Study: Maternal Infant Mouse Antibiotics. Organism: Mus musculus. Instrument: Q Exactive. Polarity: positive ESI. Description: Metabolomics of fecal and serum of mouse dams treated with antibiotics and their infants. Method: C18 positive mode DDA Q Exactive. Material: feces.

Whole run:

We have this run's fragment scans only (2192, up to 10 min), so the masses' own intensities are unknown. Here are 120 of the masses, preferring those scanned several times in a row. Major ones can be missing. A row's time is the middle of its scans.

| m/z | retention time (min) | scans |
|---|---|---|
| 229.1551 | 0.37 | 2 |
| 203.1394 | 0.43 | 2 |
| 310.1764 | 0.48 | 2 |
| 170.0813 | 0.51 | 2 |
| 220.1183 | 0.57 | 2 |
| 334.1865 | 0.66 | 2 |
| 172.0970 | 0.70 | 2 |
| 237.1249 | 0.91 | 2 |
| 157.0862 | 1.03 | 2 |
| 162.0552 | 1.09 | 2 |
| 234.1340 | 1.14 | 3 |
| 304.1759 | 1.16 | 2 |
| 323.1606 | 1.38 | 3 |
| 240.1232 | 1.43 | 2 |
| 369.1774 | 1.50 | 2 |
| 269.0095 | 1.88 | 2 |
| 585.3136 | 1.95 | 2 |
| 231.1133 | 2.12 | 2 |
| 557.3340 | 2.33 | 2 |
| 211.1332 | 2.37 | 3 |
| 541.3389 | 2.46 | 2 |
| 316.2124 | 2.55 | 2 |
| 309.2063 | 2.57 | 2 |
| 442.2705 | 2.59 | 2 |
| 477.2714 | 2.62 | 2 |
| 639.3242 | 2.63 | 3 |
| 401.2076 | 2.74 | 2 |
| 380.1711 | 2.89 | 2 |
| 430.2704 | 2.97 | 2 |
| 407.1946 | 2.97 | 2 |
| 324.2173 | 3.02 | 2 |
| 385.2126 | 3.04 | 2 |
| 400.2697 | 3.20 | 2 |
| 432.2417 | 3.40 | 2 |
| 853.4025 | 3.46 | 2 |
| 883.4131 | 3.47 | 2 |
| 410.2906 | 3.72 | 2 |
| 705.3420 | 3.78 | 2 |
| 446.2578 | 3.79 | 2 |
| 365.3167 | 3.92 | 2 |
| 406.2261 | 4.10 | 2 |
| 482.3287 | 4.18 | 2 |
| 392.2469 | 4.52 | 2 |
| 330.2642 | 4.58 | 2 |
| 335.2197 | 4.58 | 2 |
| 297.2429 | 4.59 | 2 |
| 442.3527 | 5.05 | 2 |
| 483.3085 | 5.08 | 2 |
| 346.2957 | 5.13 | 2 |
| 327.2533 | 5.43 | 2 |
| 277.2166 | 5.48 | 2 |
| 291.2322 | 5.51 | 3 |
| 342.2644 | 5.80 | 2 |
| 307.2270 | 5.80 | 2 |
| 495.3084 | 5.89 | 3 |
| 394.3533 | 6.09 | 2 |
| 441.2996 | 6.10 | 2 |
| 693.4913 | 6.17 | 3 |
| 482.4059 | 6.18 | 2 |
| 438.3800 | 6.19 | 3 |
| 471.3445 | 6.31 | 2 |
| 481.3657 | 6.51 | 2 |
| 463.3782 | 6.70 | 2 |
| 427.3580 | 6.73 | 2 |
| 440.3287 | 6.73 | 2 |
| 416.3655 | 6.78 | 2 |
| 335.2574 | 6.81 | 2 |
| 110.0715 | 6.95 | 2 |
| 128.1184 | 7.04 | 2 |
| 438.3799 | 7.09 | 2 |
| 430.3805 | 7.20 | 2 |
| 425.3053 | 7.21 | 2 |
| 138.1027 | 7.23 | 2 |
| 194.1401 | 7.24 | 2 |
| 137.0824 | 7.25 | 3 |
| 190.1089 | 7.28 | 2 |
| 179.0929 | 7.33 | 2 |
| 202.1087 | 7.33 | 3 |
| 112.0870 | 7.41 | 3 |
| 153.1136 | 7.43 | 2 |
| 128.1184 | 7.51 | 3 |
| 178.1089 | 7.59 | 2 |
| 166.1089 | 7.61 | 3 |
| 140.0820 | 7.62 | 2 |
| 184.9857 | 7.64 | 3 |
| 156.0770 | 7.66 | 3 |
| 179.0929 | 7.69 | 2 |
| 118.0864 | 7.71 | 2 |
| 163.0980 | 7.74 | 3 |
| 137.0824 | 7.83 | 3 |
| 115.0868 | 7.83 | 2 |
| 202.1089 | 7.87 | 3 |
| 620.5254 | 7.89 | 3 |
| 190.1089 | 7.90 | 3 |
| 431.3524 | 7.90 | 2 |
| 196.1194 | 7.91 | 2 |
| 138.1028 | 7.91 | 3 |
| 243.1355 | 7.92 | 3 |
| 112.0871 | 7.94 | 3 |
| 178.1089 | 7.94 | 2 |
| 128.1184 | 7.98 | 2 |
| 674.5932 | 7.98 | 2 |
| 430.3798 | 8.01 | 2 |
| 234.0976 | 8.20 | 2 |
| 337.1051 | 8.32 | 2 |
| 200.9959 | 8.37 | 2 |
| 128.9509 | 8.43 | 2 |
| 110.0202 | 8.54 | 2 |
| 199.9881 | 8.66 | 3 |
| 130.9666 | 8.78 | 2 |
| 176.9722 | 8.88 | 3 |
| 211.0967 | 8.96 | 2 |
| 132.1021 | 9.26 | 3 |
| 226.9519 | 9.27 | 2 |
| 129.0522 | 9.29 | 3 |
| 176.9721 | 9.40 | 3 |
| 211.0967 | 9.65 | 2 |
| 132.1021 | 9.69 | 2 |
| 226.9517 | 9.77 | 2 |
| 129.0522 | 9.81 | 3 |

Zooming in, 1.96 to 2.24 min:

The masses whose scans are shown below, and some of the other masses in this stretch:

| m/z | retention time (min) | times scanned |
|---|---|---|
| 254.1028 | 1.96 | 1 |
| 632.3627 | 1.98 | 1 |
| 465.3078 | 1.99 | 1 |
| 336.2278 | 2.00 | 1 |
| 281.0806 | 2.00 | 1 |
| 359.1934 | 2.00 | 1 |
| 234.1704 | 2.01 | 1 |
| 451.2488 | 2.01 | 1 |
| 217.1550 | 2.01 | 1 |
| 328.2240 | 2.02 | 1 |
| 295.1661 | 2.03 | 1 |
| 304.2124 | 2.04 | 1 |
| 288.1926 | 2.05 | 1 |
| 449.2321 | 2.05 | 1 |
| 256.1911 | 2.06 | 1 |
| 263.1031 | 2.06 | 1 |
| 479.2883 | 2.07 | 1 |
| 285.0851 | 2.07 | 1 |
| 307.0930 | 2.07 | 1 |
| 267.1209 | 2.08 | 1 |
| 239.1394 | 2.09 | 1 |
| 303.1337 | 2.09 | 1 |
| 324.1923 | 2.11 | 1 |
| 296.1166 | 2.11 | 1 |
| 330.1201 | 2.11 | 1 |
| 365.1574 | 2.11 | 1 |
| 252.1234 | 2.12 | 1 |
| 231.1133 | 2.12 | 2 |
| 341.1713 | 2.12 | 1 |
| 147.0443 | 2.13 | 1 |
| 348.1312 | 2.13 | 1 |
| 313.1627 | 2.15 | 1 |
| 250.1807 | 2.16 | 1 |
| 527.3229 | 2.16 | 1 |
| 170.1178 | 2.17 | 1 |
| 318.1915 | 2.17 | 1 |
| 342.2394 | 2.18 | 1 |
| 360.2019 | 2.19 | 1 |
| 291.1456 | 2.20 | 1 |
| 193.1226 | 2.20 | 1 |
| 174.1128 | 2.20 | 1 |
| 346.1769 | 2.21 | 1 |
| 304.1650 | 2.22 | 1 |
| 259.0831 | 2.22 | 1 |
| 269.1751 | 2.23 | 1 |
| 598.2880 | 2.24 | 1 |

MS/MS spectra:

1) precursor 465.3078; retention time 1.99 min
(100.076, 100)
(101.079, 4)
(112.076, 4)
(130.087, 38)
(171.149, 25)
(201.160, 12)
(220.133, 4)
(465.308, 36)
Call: Ion C24H41N4O5+, likely [M+H]+ of C24H40N4O5; structure open. (p = 0.75).
Structure candidates for C24H40N4O5 [M+H]+, most likely first:
  CC(=O)NCCCNCCCCN(CCCNC(=O)C(C)O)C(=O)CCc1ccc(O)cc1 (in silico) 11%
  not listed 89%
Peak assignments:
  465.308 = C24H41N4O5+ precursor
  220.133 = C13H18NO2+
  201.160 = C10H21N2O2+
  171.149 = C9H19N2O+
  130.087 = C6H12NO2+
  112.076 = C6H10NO+
  100.076 = C5H10NO+

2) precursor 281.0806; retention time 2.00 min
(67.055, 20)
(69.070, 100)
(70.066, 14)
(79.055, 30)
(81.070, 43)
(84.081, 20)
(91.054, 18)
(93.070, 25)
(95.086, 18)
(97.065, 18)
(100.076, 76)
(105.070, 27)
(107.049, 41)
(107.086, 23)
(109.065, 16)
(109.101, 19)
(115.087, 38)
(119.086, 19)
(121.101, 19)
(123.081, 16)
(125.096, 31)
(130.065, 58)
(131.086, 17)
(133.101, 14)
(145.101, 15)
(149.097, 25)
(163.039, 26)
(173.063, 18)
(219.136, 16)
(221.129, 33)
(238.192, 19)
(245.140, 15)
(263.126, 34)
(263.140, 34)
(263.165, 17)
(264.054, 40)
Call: Tentative formulas, best first: C9H17N2O6S+ 0.78; C12H14ClN4O2+ 0.19. Top candidate: [M+H]+ of C9H16N2O6S. Assuming C9H17N2O6S+: assigned product ions: 264.054 C9H14NO6S+, 173.063 C8H13O2S+, 130.065 C9H8N+, 125.096 C8H13O+, 123.081 C8H11O+, 119.086 C9H11+, 115.087 C5H11N2O+, 109.101 C8H13+, 109.065 C7H9O+, 107.086 C8H11+, 107.049 C7H7O+, 105.070 C8H9+, 100.076 C5H10NO+, 97.065 C6H9O+, 95.086 C7H11+, 93.070 C7H9+, 91.054 C7H7+, 84.081 C5H10N+, 81.070 C6H9+, 79.055 C6H7+, 70.066 C4H8N+, 69.070 C5H9+, 67.055 C5H7+. Neutral losses: NH3 to 264.054.

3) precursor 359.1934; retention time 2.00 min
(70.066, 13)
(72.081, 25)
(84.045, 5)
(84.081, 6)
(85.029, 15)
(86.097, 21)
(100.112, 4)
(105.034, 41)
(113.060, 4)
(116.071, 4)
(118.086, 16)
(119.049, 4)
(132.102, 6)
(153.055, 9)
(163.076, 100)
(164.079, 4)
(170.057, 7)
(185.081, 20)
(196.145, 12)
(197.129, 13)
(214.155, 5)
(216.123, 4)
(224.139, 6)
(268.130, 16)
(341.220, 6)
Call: Tentative formulas, best first: C15H27N4O6+ 0.19. Neutral losses: C3H9NO2 to 268.130. Small ions: 153.055 C8H9O3+, 132.102 C6H14NO2+, 118.086 C5H12NO2+, 86.097 C5H12N+, 85.029 C4H5O2+, 84.081 C5H10N+, 84.045 C4H6NO+, 72.081 C4H10N+, 70.066 C4H8N+. Commonly read as 86.097 (leucine or isoleucine immonium), though other structures fit.

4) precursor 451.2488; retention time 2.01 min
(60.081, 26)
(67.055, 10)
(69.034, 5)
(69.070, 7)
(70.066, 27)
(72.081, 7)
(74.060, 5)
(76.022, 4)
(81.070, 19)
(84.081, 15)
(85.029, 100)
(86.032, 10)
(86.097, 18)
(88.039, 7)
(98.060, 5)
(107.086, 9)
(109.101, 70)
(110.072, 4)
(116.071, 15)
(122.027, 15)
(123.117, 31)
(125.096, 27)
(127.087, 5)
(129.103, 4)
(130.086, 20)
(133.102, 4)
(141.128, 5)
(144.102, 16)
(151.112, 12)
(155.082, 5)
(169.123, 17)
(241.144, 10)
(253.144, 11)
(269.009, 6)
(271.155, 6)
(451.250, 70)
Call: Tentative formulas, best first: C21H35N6O3S+ 0.12. Small ions: 169.123 C10H17O2+, 151.112 C10H15O+, 144.102 C7H14NO2+, 141.128 C9H17O+, 130.086 C6H12NO2+, 127.087 C6H11N2O+, 125.096 C8H13O+, 123.117 C9H15+, 116.071 C5H10NO2+, 109.101 C8H13+, 107.086 C8H11+, 88.039 C3H6NO2+, 86.097 C5H12N+, 85.029 C4H5O2+, 84.081 C5H10N+, 81.070 C6H9+, 72.081 C4H10N+, 70.066 C4H8N+, 69.070 C5H9+, 67.055 C5H7+, 60.081 C3H10N+. Commonly read as 86.097 (leucine or isoleucine immonium), 85.029 (the acylcarnitine marker), 84.081 (lysine or pipecolate immonium), though other structures fit.

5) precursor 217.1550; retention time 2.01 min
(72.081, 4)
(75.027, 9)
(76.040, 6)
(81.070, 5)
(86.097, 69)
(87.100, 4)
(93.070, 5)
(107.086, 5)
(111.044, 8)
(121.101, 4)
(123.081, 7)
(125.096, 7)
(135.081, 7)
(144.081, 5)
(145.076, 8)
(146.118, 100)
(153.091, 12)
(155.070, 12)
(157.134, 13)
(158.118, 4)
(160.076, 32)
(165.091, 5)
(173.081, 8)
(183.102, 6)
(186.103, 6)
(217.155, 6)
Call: Ion C10H21N2O3+, likely [M+H]+ of C10H20N2O3; structure open. (p = 0.77). Likely class: Carboxylic acids and derivatives.
Peak assignments:
  217.155 = C10H21N2O3+ precursor
  158.118 = C8H16NO2+
  157.134 = C8H17N2O+
  153.091 = C9H13O2+
  146.118 = C7H16NO2+
  135.081 = C9H11O+
  125.096 = C8H13O+
  123.081 = C8H11O+
  111.044 = C6H7O2+
  107.086 = C8H11+
  93.070 = C7H9+
  86.097 = C5H12N+
  81.070 = C6H9+
  76.040 = C2H6NO2+
  72.081 = C4H10N+

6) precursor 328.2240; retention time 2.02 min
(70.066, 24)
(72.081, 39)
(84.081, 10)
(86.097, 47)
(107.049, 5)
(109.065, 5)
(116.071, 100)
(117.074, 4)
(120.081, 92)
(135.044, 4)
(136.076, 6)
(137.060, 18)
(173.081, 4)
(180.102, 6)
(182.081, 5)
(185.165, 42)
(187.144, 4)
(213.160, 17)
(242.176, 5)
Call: Ion C16H30N3O4+, likely [M+H]+ of C16H29N3O4; structure open. (p = 0.97). Likely class: Carboxylic acids and derivatives.
Structure candidates for C16H29N3O4 [M+H]+, most likely first:
  Val-Ile-Pro, CCC(C)C(NC(=O)C(N)C(C)C)C(=O)N1CCCC1C(=O)O 15%
  Val-Leu-Pro, CC(C)CC(NC(=O)C(N)C(C)C)C(=O)N1CCCC1C(=O)O 14%
  Leu-Val-Pro, CC(C)CC(N)C(=O)NC(C(=O)N1CCCC1C(=O)O)C(C)C 8%
  Ile-Val-Pro, CCC(C)C(N)C(=O)NC(C(=O)N1CCCC1C(=O)O)C(C)C 5%
  not listed 58%
Peak assignments:
  242.176 = C13H24NO3+
  213.160 = C11H21N2O2+
  187.144 = C9H19N2O2+
  185.165 = C10H21N2O+
  182.081 = C9H12NO3+
  180.102 = C10H14NO2+
  173.081 = C8H13O4+
  137.060 = C8H9O2+
  136.076 = C8H10NO+
  135.044 = C8H7O2+
  120.081 = C8H10N+
  116.071 = C5H10NO2+
  109.065 = C7H9O+
  107.049 = C7H7O+
  86.097 = C5H12N+
  84.081 = C5H10N+
  72.081 = C4H10N+
  70.066 = C4H8N+

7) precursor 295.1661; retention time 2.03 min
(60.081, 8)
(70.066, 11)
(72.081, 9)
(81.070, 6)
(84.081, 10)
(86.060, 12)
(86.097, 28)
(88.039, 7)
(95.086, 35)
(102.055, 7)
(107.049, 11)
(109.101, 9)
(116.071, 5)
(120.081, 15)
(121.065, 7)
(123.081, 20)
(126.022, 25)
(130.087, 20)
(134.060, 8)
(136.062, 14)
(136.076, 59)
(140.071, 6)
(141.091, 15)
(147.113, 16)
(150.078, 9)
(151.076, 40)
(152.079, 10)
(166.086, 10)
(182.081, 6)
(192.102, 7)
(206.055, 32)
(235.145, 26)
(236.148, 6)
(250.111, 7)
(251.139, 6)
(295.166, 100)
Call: [M+H]+ of C15H22N2O4; a weak lead is H-Tyr-Leu-OH, CC(C)CC(NC(=O)C(N)Cc1ccc(O)cc1)C(=O)O or something close to it. A better scan would help confirm this. (p = 0.70).
Structure candidates for C15H22N2O4 [M+H]+, most likely first:
  H-Tyr-Leu-OH, CC(C)CC(NC(=O)C(N)Cc1ccc(O)cc1)C(=O)O 29%
  H-Tyr-Ile-OH, CCC(C)C(NC(=O)C(N)Cc1ccc(O)cc1)C(=O)O 7%
  not listed 64%
Peak assignments:
  295.166 = C15H23N2O4+ precursor
  251.139 = C13H19N2O3+
  235.145 = C13H19N2O2+
  192.102 = C11H14NO2+
  182.081 = C9H12NO3+
  166.086 = C9H12NO2+
  151.076 = C9H11O2+
  147.113 = C6H15N2O2+
  141.091 = C8H13O2+
  140.071 = C7H10NO2+
  136.076 = C8H10NO+
  134.060 = C8H8NO+
  130.087 = C6H12NO2+
  123.081 = C8H11O+
  121.065 = C8H9O+
  120.081 = C8H10N+
  116.071 = C5H10NO2+
  109.101 = C8H13+
  107.049 = C7H7O+
  102.055 = C4H8NO2+
  95.086 = C7H11+
  88.039 = C3H6NO2+
  86.097 = C5H12N+
  86.060 = C4H8NO+
  84.081 = C5H10N+
  81.070 = C6H9+
  72.081 = C4H10N+
  70.066 = C4H8N+
  60.081 = C3H10N+

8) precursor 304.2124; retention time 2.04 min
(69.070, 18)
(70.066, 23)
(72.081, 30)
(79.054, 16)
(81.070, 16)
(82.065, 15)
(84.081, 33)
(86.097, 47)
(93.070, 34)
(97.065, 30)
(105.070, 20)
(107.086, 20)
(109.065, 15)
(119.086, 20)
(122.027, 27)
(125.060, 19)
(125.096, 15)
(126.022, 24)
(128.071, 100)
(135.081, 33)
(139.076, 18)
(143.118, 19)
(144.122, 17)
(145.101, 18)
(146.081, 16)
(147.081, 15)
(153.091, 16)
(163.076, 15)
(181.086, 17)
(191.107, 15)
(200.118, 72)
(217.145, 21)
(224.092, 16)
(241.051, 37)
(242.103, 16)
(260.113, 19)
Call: Ion formula C15H30NO5+; adduct and structure open. A better scan would help confirm this. (p = 0.90).
Peak assignments:
  217.145 = C11H21O4+
  191.107 = C12H15O2+
  163.076 = C10H11O2+
  153.091 = C9H13O2+
  147.081 = C10H11O+
  145.101 = C11H13+
  139.076 = C8H11O2+
  135.081 = C9H11O+
  125.096 = C8H13O+
  125.060 = C7H9O2+
  119.086 = C9H11+
  109.065 = C7H9O+
  107.086 = C8H11+
  105.070 = C8H9+
  97.065 = C6H9O+
  93.070 = C7H9+
  81.070 = C6H9+
  79.054 = C6H7+
  69.070 = C5H9+

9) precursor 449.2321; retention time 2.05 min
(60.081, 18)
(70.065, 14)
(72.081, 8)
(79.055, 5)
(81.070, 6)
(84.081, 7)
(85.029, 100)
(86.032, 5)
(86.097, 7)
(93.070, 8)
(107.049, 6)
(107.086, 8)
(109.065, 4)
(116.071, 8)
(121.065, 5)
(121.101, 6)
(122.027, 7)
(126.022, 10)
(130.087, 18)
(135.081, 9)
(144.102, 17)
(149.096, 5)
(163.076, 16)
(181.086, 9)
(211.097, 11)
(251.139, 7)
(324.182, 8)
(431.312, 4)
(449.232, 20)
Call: Tentative formulas, best first: C20H37N2O7S+ 0.63. Assuming C20H37N2O7S+: assigned ions: 251.139 C13H19N2O3+, 211.097 C11H15O4+, 181.086 C10H13O3+, 163.076 C10H11O2+, 149.096 C10H13O+, 144.102 C7H14NO2+, 135.081 C9H11O+, 130.087 C6H12NO2+, 126.022 C2H8NO3S+, 122.027 C3H8NO2S+, 121.065 C8H9O+, 116.071 C5H10NO2+, 109.065 C7H9O+, 107.086 C8H11+, 107.049 C7H7O+, 93.070 C7H9+, 86.097 C5H12N+, 85.029 C4H5O2+, 84.081 C5H10N+, 81.070 C6H9+, 79.055 C6H7+, 72.081 C4H10N+, 70.065 C4H8N+, 60.081 C3H10N+.

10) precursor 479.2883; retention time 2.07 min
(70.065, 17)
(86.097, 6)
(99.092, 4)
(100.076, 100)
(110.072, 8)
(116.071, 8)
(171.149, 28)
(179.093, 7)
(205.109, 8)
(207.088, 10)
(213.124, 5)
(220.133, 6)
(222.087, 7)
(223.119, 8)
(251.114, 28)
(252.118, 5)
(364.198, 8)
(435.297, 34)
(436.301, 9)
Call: Small ions: 171.149 C9H19N2O+, 116.071 C5H10NO2+, 110.072 C5H8N3+, 100.076 C5H10NO+, 86.097 C5H12N+, 70.065 C4H8N+. Commonly read as 70.065 (proline immonium), though other structures fit.

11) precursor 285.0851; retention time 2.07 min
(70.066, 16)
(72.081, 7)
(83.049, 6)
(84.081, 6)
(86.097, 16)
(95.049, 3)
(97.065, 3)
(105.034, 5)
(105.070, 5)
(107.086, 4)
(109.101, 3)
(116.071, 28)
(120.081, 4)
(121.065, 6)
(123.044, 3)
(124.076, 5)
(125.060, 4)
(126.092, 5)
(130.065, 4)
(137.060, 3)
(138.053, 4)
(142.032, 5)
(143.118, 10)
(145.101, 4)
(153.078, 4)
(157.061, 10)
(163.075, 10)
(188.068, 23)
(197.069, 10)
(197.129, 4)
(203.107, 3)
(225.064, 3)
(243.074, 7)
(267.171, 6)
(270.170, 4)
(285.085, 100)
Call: Ion C13H14N2NaO4+, likely [M+Na]+ of C13H14N2O4; structure open. This ion alone may not settle the call. (p = 0.72).
Peak assignments:
  285.085 = C13H14N2NaO4+ precursor
  243.074 = C11H12N2NaO3+
  225.064 = C11H10N2NaO2+
  197.069 = C10H10N2NaO+
  188.068 = C9H11NNaO2+
  163.075 = C10H11O2+
  157.061 = C6H9N2O3+
  153.078 = C8H11NO2+•
  145.101 = C11H13+
  138.053 = C5H9NNaO2+
  137.060 = C8H9O2+
  130.065 = C9H8N+
  126.092 = C7H12NO+
  125.060 = C7H9O2+
  124.076 = C7H10NO+
  123.044 = C7H7O2+
  121.065 = C8H9O+
  120.081 = C8H10N+
  116.071 = C5H10NO2+
  107.086 = C8H11+
  105.070 = C8H9+
  105.034 = C7H5O+
  97.065 = C6H9O+
  95.049 = C6H7O+
  84.081 = C5H10N+
  83.049 = C5H7O+
  72.081 = C4H10N+
  70.066 = C4H8N+

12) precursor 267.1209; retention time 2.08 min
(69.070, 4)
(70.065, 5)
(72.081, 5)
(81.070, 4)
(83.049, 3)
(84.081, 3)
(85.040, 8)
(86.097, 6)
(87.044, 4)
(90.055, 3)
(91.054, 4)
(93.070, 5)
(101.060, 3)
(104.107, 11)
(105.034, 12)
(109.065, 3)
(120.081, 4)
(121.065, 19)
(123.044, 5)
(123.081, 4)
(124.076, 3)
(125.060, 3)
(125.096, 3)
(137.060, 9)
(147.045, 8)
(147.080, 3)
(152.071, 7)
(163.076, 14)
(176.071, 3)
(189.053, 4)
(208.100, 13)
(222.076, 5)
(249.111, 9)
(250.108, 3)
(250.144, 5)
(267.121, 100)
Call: Neutral losses: H2O to 249.111. Small ions: 125.096 C8H13O+, 125.060 C7H9O2+, 124.076 C7H10NO+, 123.081 C8H11O+, 120.081 C8H10N+, 109.065 C7H9O+, 104.107 C5H14NO+, 101.060 C5H9O2+, 93.070 C7H9+, 91.054 C7H7+, 90.055 C3H8NO2+, 87.044 C4H7O2+, 86.097 C5H12N+, 85.040 C3H5N2O+, 84.081 C5H10N+, 83.049 C5H7O+, 81.070 C6H9+, 72.081 C4H10N+, 70.065 C4H8N+, 69.070 C5H9+. Commonly read as 120.081 (phenylalanine immonium), 104.107 (choline), 91.054 (benzyl or tropylium), though other structures fit.

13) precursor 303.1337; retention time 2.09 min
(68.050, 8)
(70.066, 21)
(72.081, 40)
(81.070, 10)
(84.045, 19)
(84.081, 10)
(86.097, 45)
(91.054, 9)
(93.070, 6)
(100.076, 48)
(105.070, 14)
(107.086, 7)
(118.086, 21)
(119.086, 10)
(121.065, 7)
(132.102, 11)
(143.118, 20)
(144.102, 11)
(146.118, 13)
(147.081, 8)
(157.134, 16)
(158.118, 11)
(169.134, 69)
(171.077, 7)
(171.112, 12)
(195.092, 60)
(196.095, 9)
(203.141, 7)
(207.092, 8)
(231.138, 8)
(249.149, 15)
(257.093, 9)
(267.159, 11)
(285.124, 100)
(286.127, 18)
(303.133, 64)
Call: Tentative formulas, best first: C16H19N2O4+ 0.89. Top candidate: [M+H]+ of C16H18N2O4. Assuming C16H19N2O4+: fragment formulas: 285.124 C16H17N2O3+, 257.093 C14H13N2O3+, 231.138 C15H19O2+, 207.092 C14H11N2+, 195.092 C13H11N2+, 171.112 C8H15N2O2+, 171.077 C7H11N2O3+, 147.081 C10H11O+, 144.102 C7H14NO2+, 132.102 C6H14NO2+, 121.065 C8H9O+, 119.086 C9H11+, 118.086 C5H12NO2+, 107.086 C8H11+, 105.070 C8H9+, 100.076 C5H10NO+, 93.070 C7H9+, 91.054 C7H7+, 86.097 C5H12N+, 84.081 C5H10N+, 84.045 C4H6NO+, 81.070 C6H9+, 72.081 C4H10N+, 70.066 C4H8N+, 68.050 C4H6N+. Neutral losses: H2O to 285.124.

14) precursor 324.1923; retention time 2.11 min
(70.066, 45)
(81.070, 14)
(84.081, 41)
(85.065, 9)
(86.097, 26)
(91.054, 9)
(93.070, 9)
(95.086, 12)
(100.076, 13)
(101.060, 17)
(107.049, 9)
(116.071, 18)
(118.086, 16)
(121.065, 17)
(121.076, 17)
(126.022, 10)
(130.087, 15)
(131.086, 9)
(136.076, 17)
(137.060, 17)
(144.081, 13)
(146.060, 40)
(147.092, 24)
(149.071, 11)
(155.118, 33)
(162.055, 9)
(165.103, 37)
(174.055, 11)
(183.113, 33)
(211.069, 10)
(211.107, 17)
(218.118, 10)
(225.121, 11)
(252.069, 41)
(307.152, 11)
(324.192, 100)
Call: Best ion formula, uncertain: C16H26N3O4+. A better scan would help confirm this. (p = 0.69).
Peak assignments:
  324.192 = C16H26N3O4+ precursor
  218.118 = C13H16NO2+
  211.107 = C10H15N2O3+
  183.113 = C9H15N2O2+
  174.055 = C10H8NO2+
  165.103 = C9H13N2O+
  162.055 = C9H8NO2+
  155.118 = C8H15N2O+
  149.071 = C8H9N2O+
  147.092 = C9H11N2+
  146.060 = C9H8NO+
  144.081 = C10H10N+
  137.060 = C8H9O2+
  136.076 = C8H10NO+
  131.086 = C10H11+
  130.087 = C6H12NO2+
  121.076 = C7H9N2+
  121.065 = C8H9O+
  118.086 = C5H12NO2+
  116.071 = C5H10NO2+
  107.049 = C7H7O+
  101.060 = C5H9O2+
  100.076 = C5H10NO+
  95.086 = C7H11+
  93.070 = C7H9+
  91.054 = C7H7+
  86.097 = C5H12N+
  85.065 = C5H9O+
  84.081 = C5H10N+
  81.070 = C6H9+
  70.066 = C4H8N+

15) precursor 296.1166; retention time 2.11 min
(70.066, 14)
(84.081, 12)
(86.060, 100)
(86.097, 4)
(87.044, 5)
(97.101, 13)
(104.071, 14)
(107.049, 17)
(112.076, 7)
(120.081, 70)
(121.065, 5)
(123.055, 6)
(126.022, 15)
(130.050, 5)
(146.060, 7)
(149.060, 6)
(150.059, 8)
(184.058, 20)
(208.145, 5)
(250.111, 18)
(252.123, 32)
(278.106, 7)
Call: Neutral losses: CH2O2 to 250.111. Small ions: 123.055 C6H7N2O+, 120.081 C8H10N+, 112.076 C6H10NO+, 107.049 C7H7O+, 104.071 C4H10NO2+, 97.101 C7H13+, 86.060 C4H8NO+, 84.081 C5H10N+, 70.066 C4H8N+. Commonly read as 120.081 (phenylalanine immonium), though other structures fit.

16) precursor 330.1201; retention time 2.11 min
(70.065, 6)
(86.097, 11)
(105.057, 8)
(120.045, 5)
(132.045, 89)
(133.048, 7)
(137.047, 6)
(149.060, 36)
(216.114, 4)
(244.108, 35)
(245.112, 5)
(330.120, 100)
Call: Best ion formula, uncertain: C15H16N5O4+. (p = 0.70).
Peak assignments:
  330.120 = C15H16N5O4+ precursor
  244.108 = C13H14N3O2+
  216.114 = C12H14N3O+
  149.060 = C9H9O2+
  132.045 = C8H6NO+
  120.045 = C7H6NO+
  70.065 = C4H8N+

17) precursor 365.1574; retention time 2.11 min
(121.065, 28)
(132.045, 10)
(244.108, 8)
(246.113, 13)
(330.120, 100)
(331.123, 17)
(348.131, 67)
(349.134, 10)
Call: Ion formula C17H26NaO7+; adduct and structure open. This ion alone may not settle the call.

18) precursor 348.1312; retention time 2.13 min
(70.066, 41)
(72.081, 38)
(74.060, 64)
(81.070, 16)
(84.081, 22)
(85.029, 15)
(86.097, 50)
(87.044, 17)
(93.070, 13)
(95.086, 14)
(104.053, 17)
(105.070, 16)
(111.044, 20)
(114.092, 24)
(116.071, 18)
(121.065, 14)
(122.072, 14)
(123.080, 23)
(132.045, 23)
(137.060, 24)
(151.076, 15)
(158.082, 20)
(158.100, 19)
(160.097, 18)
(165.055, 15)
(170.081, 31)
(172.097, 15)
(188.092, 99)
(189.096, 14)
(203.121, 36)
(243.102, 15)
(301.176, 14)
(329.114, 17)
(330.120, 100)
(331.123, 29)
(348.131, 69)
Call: Tentative formulas, best first: C15H18N5O5+ 0.17. Neutral losses: H2O to 330.120. Small ions: 172.097 C8H14NO3+, 170.081 C8H12NO3+, 160.097 C7H14NO3+, 158.082 C7H12NO3+, 151.076 C9H11O2+, 137.060 C8H9O2+, 122.072 C6H8N3+, 121.065 C8H9O+, 116.071 C5H10NO2+, 114.092 C6H12NO+, 111.044 C6H7O2+, 105.070 C8H9+, 95.086 C7H11+, 93.070 C7H9+, 87.044 C4H7O2+, 86.097 C5H12N+, 85.029 C4H5O2+, 84.081 C5H10N+, 81.070 C6H9+, 74.060 C3H8NO+, 72.081 C4H10N+, 70.066 C4H8N+. Commonly read as 86.097 (leucine or isoleucine immonium), 84.081 (lysine or pipecolate immonium), 70.066 (proline immonium), though other structures fit.

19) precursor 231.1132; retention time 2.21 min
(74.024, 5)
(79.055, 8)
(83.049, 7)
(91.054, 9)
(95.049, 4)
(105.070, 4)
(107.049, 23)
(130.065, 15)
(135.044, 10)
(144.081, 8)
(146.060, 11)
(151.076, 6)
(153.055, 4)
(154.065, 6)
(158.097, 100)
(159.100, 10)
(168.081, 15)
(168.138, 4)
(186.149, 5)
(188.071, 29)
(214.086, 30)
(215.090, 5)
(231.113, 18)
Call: Tentative: Tetrahydroharman-3-carboxylic acid (C13H14N2O2, [M+H]+), CC1NC(C(=O)O)Cc2c1[nH]c1ccccc21, or a close isomer. Compound class: Harmala alkaloids.
Peak assignments:
  231.113 = C13H15N2O2+ precursor
  214.086 = C13H12NO2+
  188.071 = C11H10NO2+
  168.081 = C12H10N+
  158.097 = C11H12N+
  154.065 = C11H8N+
  146.060 = C9H8NO+
  144.081 = C10H10N+
  130.065 = C9H8N+
  74.024 = C2H4NO2+

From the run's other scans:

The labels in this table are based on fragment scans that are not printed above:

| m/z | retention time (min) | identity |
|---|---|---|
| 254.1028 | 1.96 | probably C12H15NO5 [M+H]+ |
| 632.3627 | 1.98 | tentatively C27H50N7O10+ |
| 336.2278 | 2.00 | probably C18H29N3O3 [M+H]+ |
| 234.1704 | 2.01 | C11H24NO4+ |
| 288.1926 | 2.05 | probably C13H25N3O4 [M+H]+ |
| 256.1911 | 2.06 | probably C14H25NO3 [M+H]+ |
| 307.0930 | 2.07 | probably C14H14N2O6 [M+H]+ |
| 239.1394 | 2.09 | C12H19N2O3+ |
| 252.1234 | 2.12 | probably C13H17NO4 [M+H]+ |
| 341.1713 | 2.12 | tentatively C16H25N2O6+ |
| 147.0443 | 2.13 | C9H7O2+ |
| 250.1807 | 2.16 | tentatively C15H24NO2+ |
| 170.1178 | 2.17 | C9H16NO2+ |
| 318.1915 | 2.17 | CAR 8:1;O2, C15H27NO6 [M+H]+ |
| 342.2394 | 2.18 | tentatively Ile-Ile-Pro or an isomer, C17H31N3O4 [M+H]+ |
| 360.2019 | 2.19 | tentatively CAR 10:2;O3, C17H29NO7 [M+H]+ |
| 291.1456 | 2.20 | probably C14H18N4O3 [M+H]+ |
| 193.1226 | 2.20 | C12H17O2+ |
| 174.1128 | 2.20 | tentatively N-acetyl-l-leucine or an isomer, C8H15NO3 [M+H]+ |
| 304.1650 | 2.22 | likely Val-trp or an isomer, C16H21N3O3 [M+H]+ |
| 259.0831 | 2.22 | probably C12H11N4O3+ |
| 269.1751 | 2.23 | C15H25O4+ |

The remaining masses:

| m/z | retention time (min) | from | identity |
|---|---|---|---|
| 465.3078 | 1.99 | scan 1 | probably C24H40N4O5 [M+H]+ |
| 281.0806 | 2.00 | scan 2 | unknown |
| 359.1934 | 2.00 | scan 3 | unknown |
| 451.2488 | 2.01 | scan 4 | unknown |
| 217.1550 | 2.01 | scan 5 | probably C10H20N2O3 [M+H]+ |
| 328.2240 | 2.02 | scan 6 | probably C16H29N3O4 [M+H]+ |
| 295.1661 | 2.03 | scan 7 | tentatively H-Tyr-Leu-OH or an isomer, C15H22N2O4 [M+H]+ |
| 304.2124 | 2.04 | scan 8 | probably C15H30NO5+ |
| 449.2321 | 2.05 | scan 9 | unknown |
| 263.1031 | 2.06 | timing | probably [M+H]+ of the molecule that gives 285.0851 (C13H14N2O4) |
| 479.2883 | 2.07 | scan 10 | unknown |
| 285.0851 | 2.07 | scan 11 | probably C13H14N2O4 [M+Na]+ |
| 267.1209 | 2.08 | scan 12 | unknown |
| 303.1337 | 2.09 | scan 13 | unknown |
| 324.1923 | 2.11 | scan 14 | tentatively C16H26N3O4+ |
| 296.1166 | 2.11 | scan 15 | unknown |
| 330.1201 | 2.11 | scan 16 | tentatively C15H16N5O4+ |
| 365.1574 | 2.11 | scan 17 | probably C17H26NaO7+ |
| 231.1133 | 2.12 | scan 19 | tentatively Tetrahydroharman-3-carboxylic acid or an isomer, C13H14N2O2 [M+H]+ |
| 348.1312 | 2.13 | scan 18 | unknown |
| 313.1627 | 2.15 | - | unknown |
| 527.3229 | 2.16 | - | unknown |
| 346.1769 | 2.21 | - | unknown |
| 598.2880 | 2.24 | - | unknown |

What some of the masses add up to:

- At 2.07 min, 2 masses probably come from one molecule, C13H14N2O4: 285.0851 [M+Na]+ and 263.1031 [M+H]+.